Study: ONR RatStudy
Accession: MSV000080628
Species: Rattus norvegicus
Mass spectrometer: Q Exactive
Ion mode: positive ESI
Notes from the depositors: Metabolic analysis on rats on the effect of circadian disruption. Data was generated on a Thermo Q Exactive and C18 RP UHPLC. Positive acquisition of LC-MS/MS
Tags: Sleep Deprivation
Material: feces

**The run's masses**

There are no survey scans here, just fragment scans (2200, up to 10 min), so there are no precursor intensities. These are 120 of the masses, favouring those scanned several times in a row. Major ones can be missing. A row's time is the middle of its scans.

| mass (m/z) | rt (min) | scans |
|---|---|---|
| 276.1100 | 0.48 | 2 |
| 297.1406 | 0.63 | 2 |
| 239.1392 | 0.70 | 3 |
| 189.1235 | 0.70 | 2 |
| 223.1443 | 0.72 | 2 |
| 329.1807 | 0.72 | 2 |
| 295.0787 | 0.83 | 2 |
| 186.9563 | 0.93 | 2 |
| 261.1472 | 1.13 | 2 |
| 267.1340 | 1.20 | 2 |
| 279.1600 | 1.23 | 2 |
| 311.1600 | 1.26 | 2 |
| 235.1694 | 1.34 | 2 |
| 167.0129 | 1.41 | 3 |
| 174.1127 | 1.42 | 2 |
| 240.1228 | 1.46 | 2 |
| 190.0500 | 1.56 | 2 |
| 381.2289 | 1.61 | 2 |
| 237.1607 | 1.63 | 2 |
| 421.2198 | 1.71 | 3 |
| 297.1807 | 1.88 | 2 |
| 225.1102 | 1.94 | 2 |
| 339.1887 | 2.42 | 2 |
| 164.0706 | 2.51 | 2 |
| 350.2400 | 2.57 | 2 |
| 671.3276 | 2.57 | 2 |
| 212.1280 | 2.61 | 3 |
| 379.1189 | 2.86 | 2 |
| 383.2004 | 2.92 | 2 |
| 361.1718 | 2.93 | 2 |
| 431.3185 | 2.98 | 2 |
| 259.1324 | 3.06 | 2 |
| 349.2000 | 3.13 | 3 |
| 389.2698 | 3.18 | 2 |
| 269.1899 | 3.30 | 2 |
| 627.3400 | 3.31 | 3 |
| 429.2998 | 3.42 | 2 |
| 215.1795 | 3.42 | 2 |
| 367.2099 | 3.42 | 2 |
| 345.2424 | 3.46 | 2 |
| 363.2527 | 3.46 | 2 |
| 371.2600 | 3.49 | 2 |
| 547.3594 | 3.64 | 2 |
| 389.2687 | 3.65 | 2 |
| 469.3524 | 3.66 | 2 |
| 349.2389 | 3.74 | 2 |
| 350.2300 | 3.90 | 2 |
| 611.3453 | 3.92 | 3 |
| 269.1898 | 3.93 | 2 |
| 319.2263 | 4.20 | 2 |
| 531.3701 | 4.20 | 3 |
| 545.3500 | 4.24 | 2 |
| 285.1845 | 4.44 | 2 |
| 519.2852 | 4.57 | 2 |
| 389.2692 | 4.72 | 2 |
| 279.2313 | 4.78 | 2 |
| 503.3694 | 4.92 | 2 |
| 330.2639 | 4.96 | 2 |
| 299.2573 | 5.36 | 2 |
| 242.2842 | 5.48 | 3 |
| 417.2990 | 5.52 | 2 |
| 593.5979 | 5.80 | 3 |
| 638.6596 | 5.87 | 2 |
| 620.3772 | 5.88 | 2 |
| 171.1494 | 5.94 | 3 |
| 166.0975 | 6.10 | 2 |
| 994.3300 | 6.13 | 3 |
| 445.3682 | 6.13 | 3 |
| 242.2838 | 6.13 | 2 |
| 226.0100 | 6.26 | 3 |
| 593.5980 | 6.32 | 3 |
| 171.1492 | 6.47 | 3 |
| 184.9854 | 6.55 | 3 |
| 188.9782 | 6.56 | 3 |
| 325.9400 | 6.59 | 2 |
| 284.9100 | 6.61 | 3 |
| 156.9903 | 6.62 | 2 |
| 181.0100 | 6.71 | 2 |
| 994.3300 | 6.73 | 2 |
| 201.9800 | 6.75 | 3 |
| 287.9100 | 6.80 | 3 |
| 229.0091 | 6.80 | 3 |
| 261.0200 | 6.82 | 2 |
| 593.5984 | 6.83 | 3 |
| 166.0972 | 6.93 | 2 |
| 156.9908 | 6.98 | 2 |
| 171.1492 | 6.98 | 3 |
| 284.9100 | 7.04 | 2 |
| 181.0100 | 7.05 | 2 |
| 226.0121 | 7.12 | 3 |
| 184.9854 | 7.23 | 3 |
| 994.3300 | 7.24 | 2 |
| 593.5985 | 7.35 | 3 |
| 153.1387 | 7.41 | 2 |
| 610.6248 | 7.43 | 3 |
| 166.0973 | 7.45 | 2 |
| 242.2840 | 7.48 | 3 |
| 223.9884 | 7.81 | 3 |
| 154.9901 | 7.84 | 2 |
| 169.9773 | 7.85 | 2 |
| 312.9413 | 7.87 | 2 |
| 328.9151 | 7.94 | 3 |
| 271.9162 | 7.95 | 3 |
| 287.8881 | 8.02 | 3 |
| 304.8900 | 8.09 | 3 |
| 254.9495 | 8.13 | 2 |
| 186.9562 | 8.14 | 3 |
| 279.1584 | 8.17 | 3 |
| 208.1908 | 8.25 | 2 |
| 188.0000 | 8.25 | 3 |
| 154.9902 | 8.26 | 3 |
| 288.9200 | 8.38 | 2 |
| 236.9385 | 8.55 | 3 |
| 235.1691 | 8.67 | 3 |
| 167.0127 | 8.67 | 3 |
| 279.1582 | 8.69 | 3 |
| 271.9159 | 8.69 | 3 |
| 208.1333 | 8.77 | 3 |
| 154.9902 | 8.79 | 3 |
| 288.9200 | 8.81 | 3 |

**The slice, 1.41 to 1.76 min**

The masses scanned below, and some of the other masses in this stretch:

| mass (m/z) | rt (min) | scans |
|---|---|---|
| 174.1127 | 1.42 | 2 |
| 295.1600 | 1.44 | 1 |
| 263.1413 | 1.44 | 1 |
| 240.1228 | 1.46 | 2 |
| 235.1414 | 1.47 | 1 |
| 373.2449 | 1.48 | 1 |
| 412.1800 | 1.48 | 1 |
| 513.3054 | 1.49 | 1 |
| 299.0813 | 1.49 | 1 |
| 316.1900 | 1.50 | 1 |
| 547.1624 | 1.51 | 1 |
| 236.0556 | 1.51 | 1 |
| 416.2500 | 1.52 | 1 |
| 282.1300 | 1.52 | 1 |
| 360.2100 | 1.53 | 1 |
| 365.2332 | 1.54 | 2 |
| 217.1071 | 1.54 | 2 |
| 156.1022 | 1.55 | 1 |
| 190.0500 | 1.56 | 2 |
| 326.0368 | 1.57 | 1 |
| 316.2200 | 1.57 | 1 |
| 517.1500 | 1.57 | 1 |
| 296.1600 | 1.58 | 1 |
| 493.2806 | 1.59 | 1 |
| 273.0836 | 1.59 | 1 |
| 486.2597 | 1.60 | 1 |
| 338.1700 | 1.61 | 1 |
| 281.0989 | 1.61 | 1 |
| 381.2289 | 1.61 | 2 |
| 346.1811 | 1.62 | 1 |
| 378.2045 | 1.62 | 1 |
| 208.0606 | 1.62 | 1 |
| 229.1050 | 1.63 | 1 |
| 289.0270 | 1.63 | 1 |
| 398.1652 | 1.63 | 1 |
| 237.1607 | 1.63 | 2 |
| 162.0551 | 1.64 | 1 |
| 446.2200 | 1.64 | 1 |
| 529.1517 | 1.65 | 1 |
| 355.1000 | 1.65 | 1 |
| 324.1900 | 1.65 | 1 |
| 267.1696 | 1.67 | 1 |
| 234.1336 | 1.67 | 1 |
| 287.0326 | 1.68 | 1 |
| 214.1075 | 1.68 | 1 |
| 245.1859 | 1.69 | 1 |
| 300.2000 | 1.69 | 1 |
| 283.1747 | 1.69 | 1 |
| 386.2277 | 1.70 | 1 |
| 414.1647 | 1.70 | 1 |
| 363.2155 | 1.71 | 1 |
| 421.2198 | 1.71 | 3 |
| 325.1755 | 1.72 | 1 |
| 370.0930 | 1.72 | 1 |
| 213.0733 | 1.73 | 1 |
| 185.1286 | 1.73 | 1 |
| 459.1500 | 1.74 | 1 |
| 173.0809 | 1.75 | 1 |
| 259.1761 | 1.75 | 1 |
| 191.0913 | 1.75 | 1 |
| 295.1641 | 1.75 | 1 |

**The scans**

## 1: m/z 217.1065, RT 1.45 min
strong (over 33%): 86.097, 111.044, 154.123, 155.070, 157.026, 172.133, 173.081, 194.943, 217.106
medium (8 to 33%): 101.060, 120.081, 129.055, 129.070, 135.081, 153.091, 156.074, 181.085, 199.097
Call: Precursor loses H2O to 199.097, 2 H2O to 181.085, CH2O2 + H2O to 153.091. Low-mass fragments fit 120.081 C8H10N+, 86.097 C5H12N+. Possible markers: 120.081 (phenylalanine immonium), 86.097 (leucine or isoleucine immonium). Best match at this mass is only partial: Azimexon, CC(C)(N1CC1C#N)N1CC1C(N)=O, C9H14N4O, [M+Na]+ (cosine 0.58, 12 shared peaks).

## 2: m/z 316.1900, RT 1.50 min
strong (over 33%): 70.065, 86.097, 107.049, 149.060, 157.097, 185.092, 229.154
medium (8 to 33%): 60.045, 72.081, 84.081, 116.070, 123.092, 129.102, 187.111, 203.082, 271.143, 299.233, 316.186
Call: [M+H]+ of C14H25N3O5; a weak lead is Ser-Pro-Ile, CCC(C)C(NC(=O)C1CCCN1C(=O)C(N)CO)C(=O)O or something close to it.
Peaks:
- 316.186 = C14H26N3O5+ (precursor)
- 229.154 = C11H21N2O3+ (C3H5NO2 lost)
- 203.082 = C11H11N2O2+
- 187.111 = C13H15O+
- 185.092 = C8H13N2O3+
- 157.097 = C7H13N2O2+
- 149.060 = C9H9O2+
- 129.102 = C6H13N2O+
- 123.092 = C7H11N2+
- 116.070 = C5H10NO2+
- 107.049 = C7H7O+
- 86.097 = C5H12N+
- 84.081 = C5H10N+
- 72.081 = C4H10N+
- 70.065 = C4H8N+
- 60.045 = C2H6NO+

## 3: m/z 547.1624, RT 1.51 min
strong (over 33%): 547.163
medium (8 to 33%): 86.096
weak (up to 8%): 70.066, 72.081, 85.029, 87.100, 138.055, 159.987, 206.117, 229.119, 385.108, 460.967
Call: Tentative composition C24H31N6O3S3+. Another ion of the same compound would help confirm this.
Peaks:
- 547.163 = C24H31N6O3S3+ (precursor)
- 229.119 = C11H13N6+
- 206.117 = C12H16NO2+
- 138.055 = C7H8NO2+
- 86.096 = C5H12N+
- 85.029 = C4H5O2+
- 72.081 = C4H10N+
- 70.066 = C4H8N+

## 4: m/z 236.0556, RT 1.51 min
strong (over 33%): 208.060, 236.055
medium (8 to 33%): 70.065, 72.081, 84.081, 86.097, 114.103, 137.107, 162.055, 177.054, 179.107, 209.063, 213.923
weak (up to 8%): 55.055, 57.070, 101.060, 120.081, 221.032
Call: C11H10NO5+; most likely C11H9NO5 as [M+H]+. No structure assigned.
Peaks:
- 236.055 = C11H10NO5+ (precursor)
- 208.060 = C10H10NO4+ (CO lost)
- 177.054 = C10H9O3+ (CHNO2 lost)
- 162.055 = C9H8NO2+ (C2H2O3 lost)
- 120.081 = C8H10N+

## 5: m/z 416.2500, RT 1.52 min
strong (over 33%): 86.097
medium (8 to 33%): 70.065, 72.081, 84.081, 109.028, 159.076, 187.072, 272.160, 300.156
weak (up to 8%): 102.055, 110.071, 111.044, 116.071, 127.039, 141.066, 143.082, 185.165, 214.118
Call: Tentative composition C18H34N5O6+.
Peaks:
- 300.156 = C13H22N3O5+
- 272.160 = C12H22N3O4+
- 187.072 = C7H11N2O4+
- 185.165 = C10H21N2O+
- 159.076 = C6H11N2O3+
- 141.066 = C6H9N2O2+
- 116.071 = C5H10NO2+
- 111.044 = C6H7O2+
- 109.028 = C6H5O2+
- 86.097 = C5H12N+
- 84.081 = C5H10N+
- 72.081 = C4H10N+
- 70.065 = C4H8N+

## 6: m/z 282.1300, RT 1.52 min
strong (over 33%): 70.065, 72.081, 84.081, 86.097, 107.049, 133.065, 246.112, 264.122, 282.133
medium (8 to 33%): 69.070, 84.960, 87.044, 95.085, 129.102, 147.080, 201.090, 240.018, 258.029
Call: Low-mass fragments fit 95.085 C7H11+, 87.044 C4H7O2+, 86.097 C5H12N+, 84.081 C5H10N+, 72.081 C4H10N+, 70.065 C4H8N+, 69.070 C5H9+. Possible markers: 86.097 (leucine or isoleucine immonium), 84.081 (lysine or pipecolate immonium), 70.065 (proline immonium). Formula candidates: C12H21NNaO5+ 0.13.

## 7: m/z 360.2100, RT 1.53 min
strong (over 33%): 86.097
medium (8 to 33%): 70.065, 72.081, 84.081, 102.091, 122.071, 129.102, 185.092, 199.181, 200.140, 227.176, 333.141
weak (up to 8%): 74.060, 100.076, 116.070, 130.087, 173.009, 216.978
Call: C16H30N3O6+; most likely C16H29N3O6 as [M+H]+. No structure assigned. This scan alone may not settle the call.
Peaks:
- 227.176 = C12H23N2O2+
- 200.140 = C9H18N3O2+
- 199.181 = C11H23N2O+
- 185.092 = C8H13N2O3+
- 173.009 = C6H5O6+
- 130.087 = C6H12NO2+
- 129.102 = C6H13N2O+
- 122.071 = C6H8N3+
- 116.070 = C5H10NO2+
- 102.091 = C5H12NO+
- 100.076 = C5H10NO+
- 86.097 = C5H12N+
- 84.081 = C5H10N+
- 74.060 = C3H8NO+
- 72.081 = C4H10N+
- 70.065 = C4H8N+

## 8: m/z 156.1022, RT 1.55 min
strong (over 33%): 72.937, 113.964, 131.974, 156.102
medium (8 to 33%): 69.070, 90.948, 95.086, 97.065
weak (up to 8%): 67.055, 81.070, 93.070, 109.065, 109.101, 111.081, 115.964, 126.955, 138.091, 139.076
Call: Ion formula C8H14NO2+; adduct and structure open. Some main peaks are unassigned, so the spectrum may be mixed.

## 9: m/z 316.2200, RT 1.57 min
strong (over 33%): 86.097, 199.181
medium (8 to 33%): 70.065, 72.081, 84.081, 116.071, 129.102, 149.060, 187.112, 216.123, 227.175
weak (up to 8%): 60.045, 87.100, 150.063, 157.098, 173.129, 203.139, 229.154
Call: C15H30N3O4+; most likely C15H29N3O4 as [M+H]+. No structure assigned. This scan alone may not settle the call.
Peaks:
- 229.154 = C11H21N2O3+ (C4H9NO lost)
- 227.175 = C12H23N2O2+ (C3H7NO2 lost)
- 216.123 = C10H18NO4+
- 203.139 = C9H19N2O3+
- 199.181 = C11H23N2O+
- 187.112 = C13H15O+
- 173.129 = C8H17N2O2+
- 157.098 = C7H13N2O2+
- 149.060 = C9H9O2+
- 129.102 = C6H13N2O+
- 116.071 = C5H10NO2+
- 86.097 = C5H12N+
- 84.081 = C5H10N+
- 72.081 = C4H10N+
- 70.065 = C4H8N+

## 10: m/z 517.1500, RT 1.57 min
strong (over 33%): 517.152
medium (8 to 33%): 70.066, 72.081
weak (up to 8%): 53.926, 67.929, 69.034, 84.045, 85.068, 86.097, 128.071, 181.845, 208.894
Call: Low-mass fragments fit 86.097 C5H12N+, 84.045 C4H6NO+, 72.081 C4H10N+, 70.066 C4H8N+. Possible markers: 86.097 (leucine or isoleucine immonium), 84.045 (glutamate or glutamine fragment), 70.066 (proline immonium). Formula candidates: C17H29N2O16+ 0.09.

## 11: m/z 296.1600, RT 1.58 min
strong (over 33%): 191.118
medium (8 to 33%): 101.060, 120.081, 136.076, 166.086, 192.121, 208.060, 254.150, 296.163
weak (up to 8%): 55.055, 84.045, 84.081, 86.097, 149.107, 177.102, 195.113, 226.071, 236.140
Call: Tentative composition C14H22N3O4+.
Ranked candidates for C14H18N2O4 [M+NH4]+:
- 2-(2-acetamidopropanoylamino)-3-phenylpropanoic acid, CC(=O)NC(C)C(=O)NC(Cc1ccccc1)C(=O)O, p=0.15
- something else, p=0.85
Peaks:
- 296.163 = C14H22N3O4+ (precursor)
- 254.150 = C12H20N3O3+ (C2H2O lost)
- 236.140 = C12H18N3O2+ (C2H4O2 lost)
- 208.060 = C10H10NO4+ (C4H12N2 lost)
- 195.113 = C10H15N2O2+
- 191.118 = C11H15N2O+
- 177.102 = C10H13N2O+
- 166.086 = C9H12NO2+
- 149.107 = C9H13N2+
- 136.076 = C8H10NO+
- 120.081 = C8H10N+
- 101.060 = C5H9O2+
- 86.097 = C5H12N+
- 84.081 = C5H10N+
- 84.045 = C4H6NO+
- 55.055 = C4H7+

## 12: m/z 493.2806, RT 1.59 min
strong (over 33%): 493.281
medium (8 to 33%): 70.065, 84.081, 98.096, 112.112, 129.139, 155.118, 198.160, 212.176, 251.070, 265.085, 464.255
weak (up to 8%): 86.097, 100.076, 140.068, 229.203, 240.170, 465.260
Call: [M+H]+ of C28H36N4O4; a weak lead is O=C1C2c3cc(ccc3OC2c2ccc(O)cc2)C2CC(O)=NCCCN1CCCCNCCCN2 or something close to it.
Ranked candidates for C28H36N4O4 [M+H]+:
- O=C1C2c3cc(ccc3OC2c2ccc(O)cc2)C2CC(O)=NCCCN1CCCCNCCCN2, p=0.36
- O=C1CC2NCCCNCCCCN(CCCN1)C(=O)C1c3c(cccc32)OC1c1ccc(O)cc1, p=0.12
- O=C1CC2NCCCNCCCCN(CCCN1)C(=O)C=Cc1ccc(O)c(c1)Oc1ccc2cc1, p=0.09
- O=C1CC2NCCCCNCCCN(CCCN1)C(=O)C1c3cc2ccc3OC1c1ccc(O)cc1, p=0.06
- something else, p=0.37
Peaks:
- 493.281 = C28H37N4O4+ (precursor)
- 464.255 = C27H34N3O4+ (CH3N lost)
- 265.085 = C17H13O3+
- 251.070 = C16H11O3+
- 240.170 = C12H22N3O2+
- 229.203 = C11H25N4O+
- 212.176 = C11H22N3O+
- 198.160 = C10H20N3O+
- 155.118 = C8H15N2O+
- 129.139 = C7H17N2+
- 112.112 = C7H14N+
- 100.076 = C5H10NO+
- 98.096 = C6H12N+
- 86.097 = C5H12N+
- 84.081 = C5H10N+
- 70.065 = C4H8N+

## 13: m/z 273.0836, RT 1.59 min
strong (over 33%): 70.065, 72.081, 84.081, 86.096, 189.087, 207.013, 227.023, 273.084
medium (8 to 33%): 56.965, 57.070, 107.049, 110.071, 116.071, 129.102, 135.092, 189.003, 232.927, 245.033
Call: Low-mass fragments fit 116.071 C5H10NO2+, 86.096 C5H12N+, 84.081 C5H10N+, 72.081 C4H10N+, 70.065 C4H8N+, 57.070 C4H9+. Possible markers: 86.096 (leucine or isoleucine immonium), 84.081 (lysine or pipecolate immonium), 70.065 (proline immonium).

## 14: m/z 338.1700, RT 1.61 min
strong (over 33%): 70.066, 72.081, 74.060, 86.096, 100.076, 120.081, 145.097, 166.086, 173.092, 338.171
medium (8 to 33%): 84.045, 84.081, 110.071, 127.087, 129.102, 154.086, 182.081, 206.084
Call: [M+H]+ of C16H23N3O5; a weak lead is Thr-Ala-Phe, CC(NC(=O)C(N)C(C)O)C(=O)NC(Cc1ccccc1)C(=O)O or something close to it.
Ranked candidates for C16H23N3O5 [M+H]+:
- Thr-Ala-Phe, CC(NC(=O)C(N)C(C)O)C(=O)NC(Cc1ccccc1)C(=O)O, p=0.27
- Ala-Thr-Phe, CC(N)C(=O)NC(C(=O)NC(Cc1ccccc1)C(=O)O)C(C)O, p=0.05
- something else, p=0.68
Peaks:
- 338.171 = C16H24N3O5+ (precursor)
- 182.081 = C9H12NO3+
- 173.092 = C7H13N2O3+
- 166.086 = C9H12NO2+
- 154.086 = C8H12NO2+
- 145.097 = C6H13N2O2+
- 129.102 = C6H13N2O+
- 127.087 = C6H11N2O+
- 120.081 = C8H10N+
- 110.071 = C5H8N3+
- 100.076 = C5H10NO+
- 86.096 = C5H12N+
- 84.081 = C5H10N+
- 84.045 = C4H6NO+
- 74.060 = C3H8NO+
- 72.081 = C4H10N+
- 70.066 = C4H8N+

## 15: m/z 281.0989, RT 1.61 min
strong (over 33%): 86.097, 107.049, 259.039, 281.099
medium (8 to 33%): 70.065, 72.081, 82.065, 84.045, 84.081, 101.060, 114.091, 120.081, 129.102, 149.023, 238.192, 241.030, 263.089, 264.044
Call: Precursor loses H2O to 263.089. Low-mass fragments fit 120.081 C8H10N+, 86.097 C5H12N+, 84.081 C5H10N+, 84.045 C4H6NO+, 82.065 C5H8N+, 72.081 C4H10N+, 70.065 C4H8N+. Possible markers: 120.081 (phenylalanine immonium), 86.097 (leucine or isoleucine immonium), 84.081 (lysine or pipecolate immonium).

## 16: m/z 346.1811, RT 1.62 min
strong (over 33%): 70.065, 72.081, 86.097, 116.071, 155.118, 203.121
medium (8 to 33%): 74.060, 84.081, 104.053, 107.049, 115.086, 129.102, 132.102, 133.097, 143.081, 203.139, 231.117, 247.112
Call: [M+H]+ of C15H27N3O4S; a weak lead is Val-Met-Pro, CSCCC(NC(=O)C(N)C(C)C)C(=O)N1CCCC1C(=O)O or something close to it. Likely class: Carboxylic acids and derivatives.
Ranked candidates for C15H27N3O4S [M+H]+:
- Val-Met-Pro, CSCCC(NC(=O)C(N)C(C)C)C(=O)N1CCCC1C(=O)O, p=0.41
- something else, p=0.59
Peaks:
- 247.112 = C10H19N2O3S+ (C5H9NO lost)
- 231.117 = C10H19N2O2S+
- 203.139 = C9H19N2O3+
- 203.121 = C9H19N2OS+
- 155.118 = C8H15N2O+
- 143.081 = C6H11N2O2+
- 133.097 = C5H13N2O2+
- 132.102 = C6H14NO2+
- 129.102 = C6H13N2O+
- 116.071 = C5H10NO2+
- 115.086 = C5H11N2O+
- 107.049 = C7H7O+
- 104.053 = C4H10NS+
- 86.097 = C5H12N+
- 84.081 = C5H10N+
- 74.060 = C3H8NO+
- 72.081 = C4H10N+
- 70.065 = C4H8N+

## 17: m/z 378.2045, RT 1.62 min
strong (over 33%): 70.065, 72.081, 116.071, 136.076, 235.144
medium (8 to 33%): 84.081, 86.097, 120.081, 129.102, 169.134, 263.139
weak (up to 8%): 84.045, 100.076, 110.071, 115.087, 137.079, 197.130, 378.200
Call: [M+H]+ of C19H27N3O5; a weak lead is Val-Tyr-Pro, CC(C)C(N)C(=O)NC(Cc1ccc(O)cc1)C(=O)N1CCCC1C(=O)O or something close to it.
Ranked candidates for C19H27N3O5 [M+H]+:
- Val-Tyr-Pro, CC(C)C(N)C(=O)NC(Cc1ccc(O)cc1)C(=O)N1CCCC1C(=O)O, p=0.25
- Tyr-Val-Pro, CC(C)C(NC(=O)C(N)Cc1ccc(O)cc1)C(=O)N1CCCC1C(=O)O, p=0.21
- something else, p=0.54
Peaks:
- 378.200 = C19H28N3O5+ (precursor)
- 263.139 = C14H19N2O3+
- 235.144 = C13H19N2O2+
- 197.130 = C10H17N2O2+
- 169.134 = C9H17N2O+
- 136.076 = C8H10NO+
- 129.102 = C6H13N2O+
- 120.081 = C8H10N+
- 116.071 = C5H10NO2+
- 115.087 = C5H11N2O+
- 110.071 = C5H8N3+
- 100.076 = C5H10NO+
- 86.097 = C5H12N+
- 84.081 = C5H10N+
- 84.045 = C4H6NO+
- 72.081 = C4H10N+
- 70.065 = C4H8N+

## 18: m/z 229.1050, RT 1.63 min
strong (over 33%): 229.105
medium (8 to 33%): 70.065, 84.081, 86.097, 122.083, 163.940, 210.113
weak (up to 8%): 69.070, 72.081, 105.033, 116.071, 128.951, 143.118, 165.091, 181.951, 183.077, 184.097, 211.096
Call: Low-mass fragments fit 86.097 C5H12N+, 84.081 C5H10N+, 72.081 C4H10N+, 70.065 C4H8N+, 69.070 C5H9+. Possible markers: 86.097 (leucine or isoleucine immonium), 84.081 (lysine or pipecolate immonium), 70.065 (proline immonium).

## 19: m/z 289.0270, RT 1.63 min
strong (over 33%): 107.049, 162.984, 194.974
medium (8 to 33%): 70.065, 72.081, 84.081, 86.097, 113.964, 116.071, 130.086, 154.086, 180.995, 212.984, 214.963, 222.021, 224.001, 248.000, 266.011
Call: Low-mass fragments fit 86.097 C5H12N+, 84.081 C5H10N+, 72.081 C4H10N+, 70.065 C4H8N+. Possible markers: 86.097 (leucine or isoleucine immonium), 84.081 (lysine or pipecolate immonium), 70.065 (proline immonium).

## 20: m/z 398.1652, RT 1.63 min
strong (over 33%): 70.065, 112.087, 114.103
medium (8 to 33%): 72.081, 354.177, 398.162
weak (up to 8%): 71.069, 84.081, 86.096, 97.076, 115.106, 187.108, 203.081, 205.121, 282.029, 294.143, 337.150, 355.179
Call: Precursor loses CO2 to 354.177. Low-mass fragments fit 97.076 C5H9N2+, 86.096 C5H12N+, 84.081 C5H10N+, 72.081 C4H10N+, 70.065 C4H8N+. Possible markers: 70.065 (proline immonium).

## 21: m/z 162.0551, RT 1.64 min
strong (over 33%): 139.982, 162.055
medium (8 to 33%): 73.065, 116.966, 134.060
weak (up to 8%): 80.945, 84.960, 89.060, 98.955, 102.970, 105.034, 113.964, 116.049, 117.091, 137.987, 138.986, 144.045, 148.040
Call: Ion formula C9H8NO2+; adduct and structure open. May be an in-source fragment.

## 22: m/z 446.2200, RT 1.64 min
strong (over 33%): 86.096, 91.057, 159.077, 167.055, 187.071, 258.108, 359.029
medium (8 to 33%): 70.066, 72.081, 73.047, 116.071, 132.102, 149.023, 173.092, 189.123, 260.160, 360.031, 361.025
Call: Low-mass fragments fit 116.071 C5H10NO2+, 86.096 C5H12N+, 72.081 C4H10N+, 70.066 C4H8N+. Possible markers: 86.096 (leucine or isoleucine immonium), 70.066 (proline immonium).

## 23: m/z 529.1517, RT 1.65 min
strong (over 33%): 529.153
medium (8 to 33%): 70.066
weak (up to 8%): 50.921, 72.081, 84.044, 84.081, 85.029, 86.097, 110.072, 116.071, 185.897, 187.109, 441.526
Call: Tentative composition C24H29N6O2S3+. This scan alone may not settle the call.
Ranked candidates for C24H28N6O2S3 [M+H]+:
- CN1CCN(c2ccc(S(=O)(=O)c3ccc(N4CCN(C)CC4)c(N=C=S)c3)cc2N=C=S)CC1, p=0.34
- something else, p=0.66
Peaks:
- 529.153 = C24H29N6O2S3+ (precursor)
- 116.071 = C5H10NO2+
- 110.072 = C5H8N3+
- 86.097 = C5H12N+
- 85.029 = C4H5O2+
- 84.081 = C5H10N+
- 84.044 = C4H6NO+
- 72.081 = C4H10N+
- 70.066 = C4H8N+

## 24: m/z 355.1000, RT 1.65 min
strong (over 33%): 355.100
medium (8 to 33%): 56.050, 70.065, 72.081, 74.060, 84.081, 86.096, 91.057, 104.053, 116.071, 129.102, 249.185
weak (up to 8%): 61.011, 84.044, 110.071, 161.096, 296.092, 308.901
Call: Low-mass fragments fit 116.071 C5H10NO2+, 86.096 C5H12N+, 84.081 C5H10N+, 84.044 C4H6NO+, 74.060 C3H8NO+, 72.081 C4H10N+, 70.065 C4H8N+, 56.050 C3H6N+. Possible markers: 86.096 (leucine or isoleucine immonium), 84.081 (lysine or pipecolate immonium), 84.044 (glutamate or glutamine fragment).

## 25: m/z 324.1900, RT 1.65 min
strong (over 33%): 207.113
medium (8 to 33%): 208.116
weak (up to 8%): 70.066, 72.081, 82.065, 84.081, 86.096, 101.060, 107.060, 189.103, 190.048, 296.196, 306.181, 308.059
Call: Tentative composition C16H26N3O4+.
Peaks:
- 306.181 = C16H24N3O3+ (H2O lost)
- 207.113 = C11H15N2O2+
- 189.103 = C11H13N2O+

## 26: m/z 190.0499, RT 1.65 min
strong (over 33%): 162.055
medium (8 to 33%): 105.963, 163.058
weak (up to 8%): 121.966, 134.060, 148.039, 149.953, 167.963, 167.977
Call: [M+H]+ of C10H7NO3; a weak lead is Kynurenic acid, O=C(O)c1cc(=O)c2ccccc2[nH]1 or something close to it. Likely class: Quinolines and derivatives.
Ranked candidates for C10H7NO3 [M+H]+:
- Kynurenic acid, O=C(O)c1cc(=O)c2ccccc2[nH]1, p=0.27
- 8-hydroxy-2-quinolinecarboxylic acid, O=C(O)c1ccc2cccc(O)c2n1, p=0.05
- something else, p=0.68
Peaks:
- 162.055 = C9H8NO2+ (CO lost)

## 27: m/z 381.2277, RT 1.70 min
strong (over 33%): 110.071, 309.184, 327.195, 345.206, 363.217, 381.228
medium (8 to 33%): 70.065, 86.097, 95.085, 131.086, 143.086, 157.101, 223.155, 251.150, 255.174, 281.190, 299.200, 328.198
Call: Precursor loses H2O to 363.217, 2 H2O to 345.206, 3 H2O to 327.195. Low-mass fragments fit 157.101 C12H13+, 143.086 C11H11+, 131.086 C10H11+, 95.085 C7H11+, 86.097 C5H12N+, 70.065 C4H8N+. Possible markers: 86.097 (leucine or isoleucine immonium), 70.065 (proline immonium). Formula candidates: C22H29N4O2+ 0.22.

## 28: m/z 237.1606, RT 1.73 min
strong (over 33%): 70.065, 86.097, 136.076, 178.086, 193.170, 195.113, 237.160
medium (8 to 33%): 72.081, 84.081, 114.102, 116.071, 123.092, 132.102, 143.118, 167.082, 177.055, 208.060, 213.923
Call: Tentative composition C13H21N2O2+. This scan alone may not settle the call.
Peaks:
- 237.160 = C13H21N2O2+ (precursor)
- 195.113 = C10H15N2O2+ (C3H6 lost)
- 193.170 = C12H21N2+ (CO2 lost)
- 178.086 = C10H12NO2+ (C3H9N lost)
- 167.082 = C8H11N2O2+ (C5H10 lost)
- 143.118 = C7H15N2O+ (C6H6O lost)
- 136.076 = C8H10NO+
- 132.102 = C6H14NO2+
- 123.092 = C7H11N2+
- 116.071 = C5H10NO2+
- 86.097 = C5H12N+
- 84.081 = C5H10N+
- 72.081 = C4H10N+
- 70.065 = C4H8N+

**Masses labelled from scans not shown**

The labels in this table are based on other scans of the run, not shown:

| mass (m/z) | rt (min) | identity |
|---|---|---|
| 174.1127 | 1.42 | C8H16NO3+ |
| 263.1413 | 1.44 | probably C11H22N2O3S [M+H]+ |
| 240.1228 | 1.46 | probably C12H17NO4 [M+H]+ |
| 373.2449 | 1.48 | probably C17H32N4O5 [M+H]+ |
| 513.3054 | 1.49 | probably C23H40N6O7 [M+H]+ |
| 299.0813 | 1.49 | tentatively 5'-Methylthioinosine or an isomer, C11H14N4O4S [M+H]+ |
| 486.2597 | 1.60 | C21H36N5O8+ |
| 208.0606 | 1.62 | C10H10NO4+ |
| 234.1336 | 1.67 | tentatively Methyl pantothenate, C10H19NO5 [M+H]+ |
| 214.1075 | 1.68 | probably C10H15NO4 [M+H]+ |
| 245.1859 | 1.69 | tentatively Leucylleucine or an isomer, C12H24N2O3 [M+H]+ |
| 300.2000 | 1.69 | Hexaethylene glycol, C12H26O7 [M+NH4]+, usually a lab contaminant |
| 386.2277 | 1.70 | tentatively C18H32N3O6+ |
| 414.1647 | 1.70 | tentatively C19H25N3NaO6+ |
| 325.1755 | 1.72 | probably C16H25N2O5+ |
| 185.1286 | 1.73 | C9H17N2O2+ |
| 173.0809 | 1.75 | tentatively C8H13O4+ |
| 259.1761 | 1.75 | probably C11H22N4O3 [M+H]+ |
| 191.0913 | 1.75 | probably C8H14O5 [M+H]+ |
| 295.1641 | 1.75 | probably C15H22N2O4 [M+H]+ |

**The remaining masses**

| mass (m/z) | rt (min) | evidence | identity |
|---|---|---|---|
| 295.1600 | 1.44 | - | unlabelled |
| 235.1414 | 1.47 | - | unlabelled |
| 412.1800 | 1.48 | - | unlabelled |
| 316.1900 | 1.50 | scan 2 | tentatively Ser-Pro-Ile or an isomer, C14H25N3O5 [M+H]+ |
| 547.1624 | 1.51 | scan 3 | tentatively C24H31N6O3S3+ |
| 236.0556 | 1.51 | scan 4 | probably C11H9NO5 [M+H]+ |
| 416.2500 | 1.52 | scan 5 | tentatively C18H34N5O6+ |
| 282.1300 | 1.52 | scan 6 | unlabelled |
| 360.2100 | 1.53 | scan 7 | probably C16H29N3O6 [M+H]+ |
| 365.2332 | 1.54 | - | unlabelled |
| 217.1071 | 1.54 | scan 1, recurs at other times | unlabelled (perhaps background, or a peak's tail) |
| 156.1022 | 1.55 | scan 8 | probably C8H14NO2+ (the spectrum may be mixed) |
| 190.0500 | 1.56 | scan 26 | tentatively Kynurenic acid or an isomer, C10H7NO3 [M+H]+ |
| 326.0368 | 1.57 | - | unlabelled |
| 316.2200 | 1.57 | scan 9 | probably C15H29N3O4 [M+H]+ |
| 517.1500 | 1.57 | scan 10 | unlabelled |
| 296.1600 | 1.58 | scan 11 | tentatively C14H22N3O4+ |
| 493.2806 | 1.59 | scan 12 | tentatively O=C1C2c3cc(ccc3OC2c2ccc(O)cc2)C2CC(O)=NCCCN1CCCCNCCCN2 or an isomer, C28H36N4O4 [M+H]+ |
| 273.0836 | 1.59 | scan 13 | unlabelled |
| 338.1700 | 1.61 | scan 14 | tentatively Thr-Ala-Phe or an isomer, C16H23N3O5 [M+H]+ |
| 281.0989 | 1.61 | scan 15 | unlabelled |
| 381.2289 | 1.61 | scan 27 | unlabelled |
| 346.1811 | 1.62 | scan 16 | tentatively Val-Met-Pro or an isomer, C15H27N3O4S [M+H]+ |
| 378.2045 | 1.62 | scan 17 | tentatively Val-Tyr-Pro or an isomer, C19H27N3O5 [M+H]+ |
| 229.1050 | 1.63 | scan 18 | unlabelled |
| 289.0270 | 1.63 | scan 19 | unlabelled |
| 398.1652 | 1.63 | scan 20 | unlabelled |
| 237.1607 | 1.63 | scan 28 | tentatively C13H21N2O2+ |
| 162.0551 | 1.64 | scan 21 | probably C9H8NO2+ |
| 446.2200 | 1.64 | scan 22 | unlabelled |
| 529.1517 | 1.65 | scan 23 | tentatively C24H29N6O2S3+ |
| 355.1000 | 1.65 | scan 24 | unlabelled |
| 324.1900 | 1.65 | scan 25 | tentatively C16H26N3O4+ |
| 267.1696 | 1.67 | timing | probably [M+Na]+ of the molecule that gives 245.1859 (tentatively Leucylleucine or an isomer) |
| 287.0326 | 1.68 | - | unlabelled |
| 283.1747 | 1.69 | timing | probably [M+H]+ of the molecule that gives 300.2000 (Hexaethylene glycol), usually a lab contaminant |
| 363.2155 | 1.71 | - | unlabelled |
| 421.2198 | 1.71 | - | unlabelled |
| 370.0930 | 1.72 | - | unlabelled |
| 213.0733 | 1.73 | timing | probably [M+Na]+ of the molecule that gives 191.0913 (C8H14O5) |
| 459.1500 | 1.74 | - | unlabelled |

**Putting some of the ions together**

- At 1.69 min, 2 masses probably come from one molecule, tentatively Leucylleucine or an isomer (C12H24N2O3): 245.1859 [M+H]+ and 267.1696 [M+Na]+.
- At 1.69 min, 2 masses probably come from one molecule, Hexaethylene glycol (C12H26O7), usually a lab contaminant: 300.2000 [M+NH4]+ and 283.1747 [M+H]+.
- At 1.75 min, 2 masses probably come from one molecule, C8H14O5: 191.0913 [M+H]+ and 213.0733 [M+Na]+.